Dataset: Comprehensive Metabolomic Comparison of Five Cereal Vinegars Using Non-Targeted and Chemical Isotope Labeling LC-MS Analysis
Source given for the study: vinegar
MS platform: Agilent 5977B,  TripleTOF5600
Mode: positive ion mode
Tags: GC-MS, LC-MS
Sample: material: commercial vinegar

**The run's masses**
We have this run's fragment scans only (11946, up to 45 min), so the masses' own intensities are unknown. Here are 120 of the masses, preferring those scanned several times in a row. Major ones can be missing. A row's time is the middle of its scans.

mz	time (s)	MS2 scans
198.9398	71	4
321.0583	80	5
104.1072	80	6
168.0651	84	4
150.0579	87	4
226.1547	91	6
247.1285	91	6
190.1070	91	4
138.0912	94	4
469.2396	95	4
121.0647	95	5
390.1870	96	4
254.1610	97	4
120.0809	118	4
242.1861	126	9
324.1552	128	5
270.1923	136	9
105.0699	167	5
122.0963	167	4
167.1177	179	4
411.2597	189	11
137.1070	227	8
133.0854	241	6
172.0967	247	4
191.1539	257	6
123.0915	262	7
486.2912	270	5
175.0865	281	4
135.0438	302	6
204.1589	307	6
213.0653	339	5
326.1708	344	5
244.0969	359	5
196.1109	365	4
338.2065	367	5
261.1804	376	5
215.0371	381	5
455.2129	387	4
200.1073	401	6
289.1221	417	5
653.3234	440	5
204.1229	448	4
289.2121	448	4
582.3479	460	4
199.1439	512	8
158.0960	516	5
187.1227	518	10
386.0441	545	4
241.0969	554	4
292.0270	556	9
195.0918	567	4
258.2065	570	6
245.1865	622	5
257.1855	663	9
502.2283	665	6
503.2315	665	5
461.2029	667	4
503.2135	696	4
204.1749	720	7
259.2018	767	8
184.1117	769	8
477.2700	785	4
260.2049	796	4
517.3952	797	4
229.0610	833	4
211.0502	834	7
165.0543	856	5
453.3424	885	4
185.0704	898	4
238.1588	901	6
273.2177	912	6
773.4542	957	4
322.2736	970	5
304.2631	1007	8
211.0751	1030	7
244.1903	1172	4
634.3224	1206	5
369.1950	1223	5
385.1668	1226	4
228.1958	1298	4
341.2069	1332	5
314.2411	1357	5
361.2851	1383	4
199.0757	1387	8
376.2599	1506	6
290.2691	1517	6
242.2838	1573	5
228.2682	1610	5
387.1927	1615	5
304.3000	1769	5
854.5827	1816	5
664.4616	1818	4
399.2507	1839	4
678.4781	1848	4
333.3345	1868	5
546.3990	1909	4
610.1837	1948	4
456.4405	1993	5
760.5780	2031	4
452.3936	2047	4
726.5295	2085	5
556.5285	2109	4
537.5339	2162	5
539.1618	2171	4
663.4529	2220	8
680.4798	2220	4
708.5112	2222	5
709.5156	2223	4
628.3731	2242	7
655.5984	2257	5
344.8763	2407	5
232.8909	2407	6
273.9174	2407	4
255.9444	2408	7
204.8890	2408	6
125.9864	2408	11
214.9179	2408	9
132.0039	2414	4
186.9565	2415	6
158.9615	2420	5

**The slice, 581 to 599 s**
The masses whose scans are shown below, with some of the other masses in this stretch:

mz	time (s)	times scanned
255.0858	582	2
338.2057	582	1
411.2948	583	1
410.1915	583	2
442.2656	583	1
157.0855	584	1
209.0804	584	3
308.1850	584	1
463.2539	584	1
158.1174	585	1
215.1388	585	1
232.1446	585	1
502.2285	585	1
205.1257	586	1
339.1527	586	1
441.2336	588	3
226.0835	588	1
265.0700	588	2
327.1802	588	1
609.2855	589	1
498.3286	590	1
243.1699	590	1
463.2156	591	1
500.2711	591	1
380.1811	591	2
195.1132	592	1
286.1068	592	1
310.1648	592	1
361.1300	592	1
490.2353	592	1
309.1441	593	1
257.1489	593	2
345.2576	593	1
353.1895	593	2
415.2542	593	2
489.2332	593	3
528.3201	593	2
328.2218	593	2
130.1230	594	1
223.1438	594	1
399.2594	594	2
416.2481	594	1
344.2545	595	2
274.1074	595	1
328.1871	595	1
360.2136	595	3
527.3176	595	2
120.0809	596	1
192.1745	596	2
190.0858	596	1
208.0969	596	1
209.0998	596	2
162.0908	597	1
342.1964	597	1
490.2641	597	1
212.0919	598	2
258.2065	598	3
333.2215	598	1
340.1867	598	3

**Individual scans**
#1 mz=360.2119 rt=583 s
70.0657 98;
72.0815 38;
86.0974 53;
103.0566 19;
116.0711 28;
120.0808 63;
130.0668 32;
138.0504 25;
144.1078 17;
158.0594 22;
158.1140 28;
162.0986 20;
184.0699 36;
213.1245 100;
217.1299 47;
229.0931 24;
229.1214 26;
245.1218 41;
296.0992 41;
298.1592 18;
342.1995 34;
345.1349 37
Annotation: Fragments with one fitting formula: 120.0808 C8H10N+, 116.0711 C5H10NO2+, 86.0974 C5H12N+, 72.0815 C4H10N+, 70.0657 C4H8N+. Commonly read as 120.0808 (phenylalanine immonium), 86.0974 (leucine or isoleucine immonium), 70.0657 (proline immonium), though other structures fit. Candidate ion formulas, none certain: C16H30N3O6+, score 0.44. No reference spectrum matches.

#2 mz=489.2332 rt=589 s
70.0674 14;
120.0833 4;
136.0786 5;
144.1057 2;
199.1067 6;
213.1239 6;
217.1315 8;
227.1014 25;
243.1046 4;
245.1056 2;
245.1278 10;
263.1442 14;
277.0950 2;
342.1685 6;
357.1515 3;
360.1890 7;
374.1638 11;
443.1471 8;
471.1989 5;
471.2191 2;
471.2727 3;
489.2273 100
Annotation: No confident formula. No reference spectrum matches.

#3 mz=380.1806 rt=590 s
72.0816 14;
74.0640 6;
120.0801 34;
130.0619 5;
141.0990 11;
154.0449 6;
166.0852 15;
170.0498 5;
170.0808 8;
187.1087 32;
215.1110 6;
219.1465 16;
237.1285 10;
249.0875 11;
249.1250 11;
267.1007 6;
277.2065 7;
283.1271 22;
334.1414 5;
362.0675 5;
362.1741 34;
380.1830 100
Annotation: Likely formula C16H27N3O6 ([M+Na]+, ion C16H27N3NaO6+). Another ion of the same compound would help confirm this.
Peaks: 72.0816 C4H10N+; 120.0801 C8H10N+; 166.0852 C7H13NNaO2+; 170.0808 C8H12NO3+; 219.1465 C11H20N2NaO+; 249.1250 C13H17N2O3+; 283.1271 C11H20N2NaO5+ (C5H7NO lost); 380.1830 precursor

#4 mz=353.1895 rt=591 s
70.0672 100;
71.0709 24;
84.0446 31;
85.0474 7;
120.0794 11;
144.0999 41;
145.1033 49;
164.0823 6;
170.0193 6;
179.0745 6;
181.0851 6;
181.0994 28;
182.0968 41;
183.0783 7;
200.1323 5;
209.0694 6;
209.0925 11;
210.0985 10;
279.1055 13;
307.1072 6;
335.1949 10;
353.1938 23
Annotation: Best ion formula, uncertain: C17H26N3O5+. The selected precursor is its M+1 isotope peak.

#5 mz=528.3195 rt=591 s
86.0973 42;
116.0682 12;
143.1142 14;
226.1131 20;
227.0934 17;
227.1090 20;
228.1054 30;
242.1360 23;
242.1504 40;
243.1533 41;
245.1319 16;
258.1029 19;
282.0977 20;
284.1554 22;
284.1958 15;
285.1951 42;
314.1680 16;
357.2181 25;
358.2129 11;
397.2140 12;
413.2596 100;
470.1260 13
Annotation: Fragments with one fitting formula: 86.0973 C5H12N+. Commonly read as 86.0973 (leucine or isoleucine immonium), though other structures fit. No confident formula. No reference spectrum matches.

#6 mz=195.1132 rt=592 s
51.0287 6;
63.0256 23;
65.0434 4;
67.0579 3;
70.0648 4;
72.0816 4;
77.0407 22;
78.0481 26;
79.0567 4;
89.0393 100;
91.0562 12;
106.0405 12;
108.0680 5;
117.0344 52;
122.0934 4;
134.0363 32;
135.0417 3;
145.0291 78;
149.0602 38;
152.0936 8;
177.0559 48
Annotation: Best ion formula, uncertain: C10H15N2O2+. Possibly formed in the source.
Peaks: 89.0393 C7H5+; 106.0405 C7H6O+•; 117.0344 C8H5O+; 134.0363 C8H6O2+•; 149.0602 C9H9O2+ (CH6N2 lost)

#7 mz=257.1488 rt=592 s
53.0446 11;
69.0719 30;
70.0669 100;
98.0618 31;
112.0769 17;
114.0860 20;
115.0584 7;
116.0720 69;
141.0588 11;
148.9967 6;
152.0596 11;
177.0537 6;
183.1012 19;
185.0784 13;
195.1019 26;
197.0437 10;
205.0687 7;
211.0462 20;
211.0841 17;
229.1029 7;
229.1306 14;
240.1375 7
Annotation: Best ion formula, uncertain: C12H21N2O4+. Some main peaks are unassigned, so the spectrum may be mixed.

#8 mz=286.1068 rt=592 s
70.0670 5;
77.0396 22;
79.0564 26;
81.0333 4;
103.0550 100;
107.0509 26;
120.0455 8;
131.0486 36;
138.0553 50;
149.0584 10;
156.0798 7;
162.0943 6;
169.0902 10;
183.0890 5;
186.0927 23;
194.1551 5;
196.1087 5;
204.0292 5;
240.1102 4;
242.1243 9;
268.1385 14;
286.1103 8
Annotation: Best ion formula, uncertain: C16H16NO4+.
Peaks: 77.0396 C6H5+; 81.0333 C5H5O+; 103.0550 C8H7+; 120.0455 C7H6NO+; 131.0486 C9H7O+; 138.0553 C7H8NO2+; 186.0927 C12H12NO+; 204.0292 C10H6NO4+ (C6H10 lost); 286.1103 precursor

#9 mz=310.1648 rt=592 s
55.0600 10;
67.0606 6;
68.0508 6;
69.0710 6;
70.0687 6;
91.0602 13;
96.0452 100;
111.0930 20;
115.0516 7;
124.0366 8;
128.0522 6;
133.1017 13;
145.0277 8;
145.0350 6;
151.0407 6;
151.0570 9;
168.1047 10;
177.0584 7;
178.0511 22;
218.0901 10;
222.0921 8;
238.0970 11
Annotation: Fragments with one fitting formula: 133.1017 C10H13+, 111.0930 C6H11N2+, 96.0452 C5H6NO+, 69.0710 C5H9+. No confident formula. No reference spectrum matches.

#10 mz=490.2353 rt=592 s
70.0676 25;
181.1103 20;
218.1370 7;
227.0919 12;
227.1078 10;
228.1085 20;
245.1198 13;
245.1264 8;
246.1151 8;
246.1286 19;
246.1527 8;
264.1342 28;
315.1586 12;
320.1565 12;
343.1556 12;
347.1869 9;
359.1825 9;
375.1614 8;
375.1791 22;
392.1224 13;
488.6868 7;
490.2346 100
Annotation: Likely formula C24H32N4O7 ([M+H]+, ion C24H33N4O7+). The selected precursor is its M+1 isotope peak.

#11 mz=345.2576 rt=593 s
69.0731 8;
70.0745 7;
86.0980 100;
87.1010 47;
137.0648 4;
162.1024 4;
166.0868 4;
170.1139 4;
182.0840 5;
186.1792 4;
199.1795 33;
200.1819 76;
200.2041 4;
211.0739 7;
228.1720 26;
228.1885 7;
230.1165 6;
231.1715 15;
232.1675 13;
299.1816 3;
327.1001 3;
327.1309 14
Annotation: Composition C17H34N3O4+; not identified further. The selected precursor is its M+1 isotope peak.

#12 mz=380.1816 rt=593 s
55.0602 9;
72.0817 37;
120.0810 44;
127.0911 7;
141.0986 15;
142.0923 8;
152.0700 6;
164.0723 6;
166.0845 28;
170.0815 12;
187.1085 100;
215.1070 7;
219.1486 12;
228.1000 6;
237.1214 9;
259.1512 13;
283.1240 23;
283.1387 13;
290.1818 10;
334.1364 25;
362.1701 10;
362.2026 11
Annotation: Fragments with one fitting formula: 120.0810 C8H10N+, 72.0817 C4H10N+. Commonly read as 120.0810 (phenylalanine immonium), though other structures fit. No confident formula. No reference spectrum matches.

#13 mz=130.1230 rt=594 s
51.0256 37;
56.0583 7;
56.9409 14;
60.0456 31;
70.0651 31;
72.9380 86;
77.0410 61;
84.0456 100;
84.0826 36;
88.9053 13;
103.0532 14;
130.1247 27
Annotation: Best ion formula, uncertain: C7H16NO+. Some main peaks are unassigned, so the spectrum may be mixed.

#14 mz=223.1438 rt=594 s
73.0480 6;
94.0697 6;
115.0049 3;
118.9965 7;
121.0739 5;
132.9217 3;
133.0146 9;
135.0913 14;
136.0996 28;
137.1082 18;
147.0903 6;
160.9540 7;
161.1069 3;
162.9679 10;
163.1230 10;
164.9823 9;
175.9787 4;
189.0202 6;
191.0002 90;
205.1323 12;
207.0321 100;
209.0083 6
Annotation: Composition C12H19N2O2+; not identified further. Some main peaks are unassigned, so the spectrum may be mixed.

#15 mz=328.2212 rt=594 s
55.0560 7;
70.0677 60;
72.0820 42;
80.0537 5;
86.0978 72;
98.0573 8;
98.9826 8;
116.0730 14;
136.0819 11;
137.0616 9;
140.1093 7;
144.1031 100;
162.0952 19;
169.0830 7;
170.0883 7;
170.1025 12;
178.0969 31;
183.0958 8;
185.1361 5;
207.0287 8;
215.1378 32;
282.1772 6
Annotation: Best ion formula, uncertain: C16H30N3O4+. Likely class: Carboxylic acids and derivatives.
Peaks: 72.0820 C4H10N+; 86.0978 C5H12N+; 144.1031 C7H14NO2+; 178.0969 C9H12N3O+
Ranked candidates for C16H29N3O4 [M+H]+: Leu-Val-Pro, CC(C)CC(N)C(=O)NC(C(=O)N1CCCC1C(=O)O)C(C)C 13%; Ile-Val-Pro, CCC(C)C(N)C(=O)NC(C(=O)N1CCCC1C(=O)O)C(C)C 9%; Val-Ile-Pro, CCC(C)C(NC(=O)C(N)C(C)C)C(=O)N1CCCC1C(=O)O 8%; something else 70%

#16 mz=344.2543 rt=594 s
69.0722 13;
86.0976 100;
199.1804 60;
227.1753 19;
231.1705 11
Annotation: Likely formula C17H33N3O4 ([M+H]+, ion C17H34N3O4+).
Peaks: 86.0976 C5H12N+; 199.1804 C11H23N2O+; 227.1753 C12H23N2O2+; 231.1705 C11H23N2O3+
Ranked candidates for C17H33N3O4 [M+H]+: Ile-Ile-Val, CCC(C)C(N)C(=O)NC(C(=O)NC(C(=O)O)C(C)C)C(C)CC 18%; Leu-Ile-Val, CCC(C)C(NC(=O)C(N)CC(C)C)C(=O)NC(C(=O)O)C(C)C 7%; Ile-Leu-Val, CCC(C)C(N)C(=O)NC(CC(C)C)C(=O)NC(C(=O)O)C(C)C 7%; Leu-Leu-Val, CC(C)CC(N)C(=O)NC(CC(C)C)C(=O)NC(C(=O)O)C(C)C 5%; something else 63%

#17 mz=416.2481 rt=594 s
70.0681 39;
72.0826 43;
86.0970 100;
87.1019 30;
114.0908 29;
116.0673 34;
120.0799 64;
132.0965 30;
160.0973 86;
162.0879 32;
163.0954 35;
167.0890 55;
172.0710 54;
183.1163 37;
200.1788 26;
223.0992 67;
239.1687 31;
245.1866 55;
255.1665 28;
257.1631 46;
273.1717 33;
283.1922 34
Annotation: Fragments with one fitting formula: 172.0710 C6H10N3O3+, 86.0970 C5H12N+. Commonly read as 86.0970 (leucine or isoleucine immonium), though other structures fit. No confident formula. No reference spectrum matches.

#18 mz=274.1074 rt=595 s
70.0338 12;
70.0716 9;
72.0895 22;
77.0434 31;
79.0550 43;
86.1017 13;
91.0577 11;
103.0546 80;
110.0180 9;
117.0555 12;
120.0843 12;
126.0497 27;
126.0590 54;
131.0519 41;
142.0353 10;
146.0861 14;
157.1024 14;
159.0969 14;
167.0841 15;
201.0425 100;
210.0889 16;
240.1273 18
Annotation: Likely formula C15H15NO4 ([M+H]+, ion C15H16NO4+).

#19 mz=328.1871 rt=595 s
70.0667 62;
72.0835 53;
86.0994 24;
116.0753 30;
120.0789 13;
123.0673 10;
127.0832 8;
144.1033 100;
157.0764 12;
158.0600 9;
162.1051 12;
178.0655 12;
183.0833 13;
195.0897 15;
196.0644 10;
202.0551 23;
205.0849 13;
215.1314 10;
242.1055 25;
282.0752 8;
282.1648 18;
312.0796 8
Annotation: Fragments with one fitting formula: 144.1033 C7H14NO2+. No confident formula. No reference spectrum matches.

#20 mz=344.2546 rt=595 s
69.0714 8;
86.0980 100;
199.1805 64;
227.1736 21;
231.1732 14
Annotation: Composition C17H34N3O4+; not identified further. A better scan would help confirm this. Some main peaks are unassigned, so the spectrum may be mixed.

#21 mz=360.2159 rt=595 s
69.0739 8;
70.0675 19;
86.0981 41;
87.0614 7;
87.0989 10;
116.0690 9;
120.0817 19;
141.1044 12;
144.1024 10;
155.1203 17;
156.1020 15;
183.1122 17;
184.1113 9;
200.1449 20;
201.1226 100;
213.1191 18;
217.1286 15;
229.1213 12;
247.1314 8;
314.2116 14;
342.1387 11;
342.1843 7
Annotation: Best ion formula, uncertain: C21H30NO4+. Some main peaks are unassigned, so the spectrum may be mixed.

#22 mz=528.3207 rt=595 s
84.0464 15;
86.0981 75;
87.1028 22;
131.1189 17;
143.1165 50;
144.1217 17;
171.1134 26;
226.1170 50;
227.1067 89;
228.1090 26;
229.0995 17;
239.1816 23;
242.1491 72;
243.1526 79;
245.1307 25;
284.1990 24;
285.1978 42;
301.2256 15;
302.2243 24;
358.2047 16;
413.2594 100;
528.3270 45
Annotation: Likely formula C24H42N6O7 ([M+H]+, ion C24H43N6O7+). The selected precursor is its M+1 isotope peak.

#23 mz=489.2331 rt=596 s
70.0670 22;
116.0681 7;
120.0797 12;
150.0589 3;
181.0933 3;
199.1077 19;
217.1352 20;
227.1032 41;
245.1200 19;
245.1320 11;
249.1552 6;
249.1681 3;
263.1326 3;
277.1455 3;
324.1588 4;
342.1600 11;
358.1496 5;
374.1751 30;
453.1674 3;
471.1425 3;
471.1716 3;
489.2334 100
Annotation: Best ion formula, uncertain: C24H33N4O7+. A better scan would help confirm this.
Peaks: 181.0933 C4H13N4O4+; 199.1077 C9H15N2O3+; 217.1352 C13H17N2O+; 227.1032 C10H15N2O4+; 245.1200 C18H15N+•; 245.1320 C19H17+; 249.1552 C9H21N4O4+; 342.1600 C22H20N3O+; 358.1496 C14H22N4O7+•; 489.2334 precursor

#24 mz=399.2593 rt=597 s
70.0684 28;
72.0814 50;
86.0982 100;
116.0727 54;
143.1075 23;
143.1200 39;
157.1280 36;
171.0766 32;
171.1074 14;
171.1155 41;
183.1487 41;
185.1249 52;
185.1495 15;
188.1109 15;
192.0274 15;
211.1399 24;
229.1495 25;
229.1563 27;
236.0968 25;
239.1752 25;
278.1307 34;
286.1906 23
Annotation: Best ion formula, uncertain: C19H35N4O5+.

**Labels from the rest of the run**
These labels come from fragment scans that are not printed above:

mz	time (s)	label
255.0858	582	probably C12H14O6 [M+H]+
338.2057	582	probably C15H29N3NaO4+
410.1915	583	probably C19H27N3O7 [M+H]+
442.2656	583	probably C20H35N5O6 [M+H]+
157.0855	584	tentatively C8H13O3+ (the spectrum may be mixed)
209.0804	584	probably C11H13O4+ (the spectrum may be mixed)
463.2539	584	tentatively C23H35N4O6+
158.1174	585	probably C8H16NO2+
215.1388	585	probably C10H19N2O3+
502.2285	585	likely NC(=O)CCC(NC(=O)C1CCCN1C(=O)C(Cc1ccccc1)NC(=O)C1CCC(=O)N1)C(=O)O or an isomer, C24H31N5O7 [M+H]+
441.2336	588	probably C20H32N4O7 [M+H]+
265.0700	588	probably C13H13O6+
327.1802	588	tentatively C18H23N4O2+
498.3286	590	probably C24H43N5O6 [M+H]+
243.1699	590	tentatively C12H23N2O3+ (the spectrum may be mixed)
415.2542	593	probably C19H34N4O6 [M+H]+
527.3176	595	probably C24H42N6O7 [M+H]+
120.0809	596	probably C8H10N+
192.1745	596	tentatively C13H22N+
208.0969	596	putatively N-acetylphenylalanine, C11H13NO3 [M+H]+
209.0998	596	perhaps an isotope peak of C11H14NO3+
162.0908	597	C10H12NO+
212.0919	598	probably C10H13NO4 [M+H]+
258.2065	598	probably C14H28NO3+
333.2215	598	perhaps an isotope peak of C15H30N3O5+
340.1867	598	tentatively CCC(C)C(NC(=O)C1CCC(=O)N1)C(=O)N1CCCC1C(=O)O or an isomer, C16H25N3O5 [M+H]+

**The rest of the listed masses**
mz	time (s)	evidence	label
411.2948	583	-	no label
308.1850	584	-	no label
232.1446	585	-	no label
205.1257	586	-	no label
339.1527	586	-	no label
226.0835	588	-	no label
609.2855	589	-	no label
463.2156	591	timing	probably [M+Na]+ of the molecule that gives 441.2336 (C20H32N4O7)
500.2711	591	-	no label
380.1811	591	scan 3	probably C16H27N3O6 [M+Na]+
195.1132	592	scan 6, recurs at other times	tentatively C10H15N2O2+ (perhaps background, or a peak's tail)
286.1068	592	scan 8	tentatively C16H16NO4+
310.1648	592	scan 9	no label
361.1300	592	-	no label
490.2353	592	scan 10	perhaps an isotope peak of C24H33N4O7+
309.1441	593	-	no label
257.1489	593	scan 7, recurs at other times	tentatively C12H21N2O4+ (the spectrum may be mixed) (perhaps background, or a peak's tail)
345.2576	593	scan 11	perhaps an isotope peak of C17H34N3O4+
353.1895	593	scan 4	perhaps an isotope peak of C17H26N3O5+
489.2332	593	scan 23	tentatively C24H33N4O7+
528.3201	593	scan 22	perhaps an isotope peak of C24H43N6O7+
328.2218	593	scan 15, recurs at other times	tentatively C16H30N3O4+ (perhaps background, or a peak's tail)
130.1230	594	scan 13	tentatively C7H16NO+ (the spectrum may be mixed)
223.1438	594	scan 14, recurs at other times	probably C12H19N2O2+ (the spectrum may be mixed) (perhaps background, or a peak's tail)
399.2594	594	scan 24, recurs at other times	tentatively C19H35N4O5+ (perhaps background, or a peak's tail)
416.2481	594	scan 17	no label
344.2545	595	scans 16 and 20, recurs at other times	probably C17H33N3O4 [M+H]+ (perhaps background, or a peak's tail)
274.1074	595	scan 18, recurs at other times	probably C15H15NO4 [M+H]+ (perhaps background, or a peak's tail)
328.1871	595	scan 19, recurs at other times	no label (perhaps background, or a peak's tail)
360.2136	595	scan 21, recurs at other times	tentatively C21H30NO4+ (the spectrum may be mixed) (perhaps background, or a peak's tail)
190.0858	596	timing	probably [M+H-H2O]+ of the molecule that gives 208.0969 (putatively N-acetylphenylalanine)
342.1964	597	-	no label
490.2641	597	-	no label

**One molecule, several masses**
- At 588 s, 2 masses probably come from one molecule, C20H32N4O7: 441.2336 [M+H]+ and 463.2156 [M+Na]+.
- At 596 s, 2 masses probably come from one molecule, putatively N-acetylphenylalanine (C11H13NO3): 208.0969 [M+H]+ and 190.0858 [M+H-H2O]+.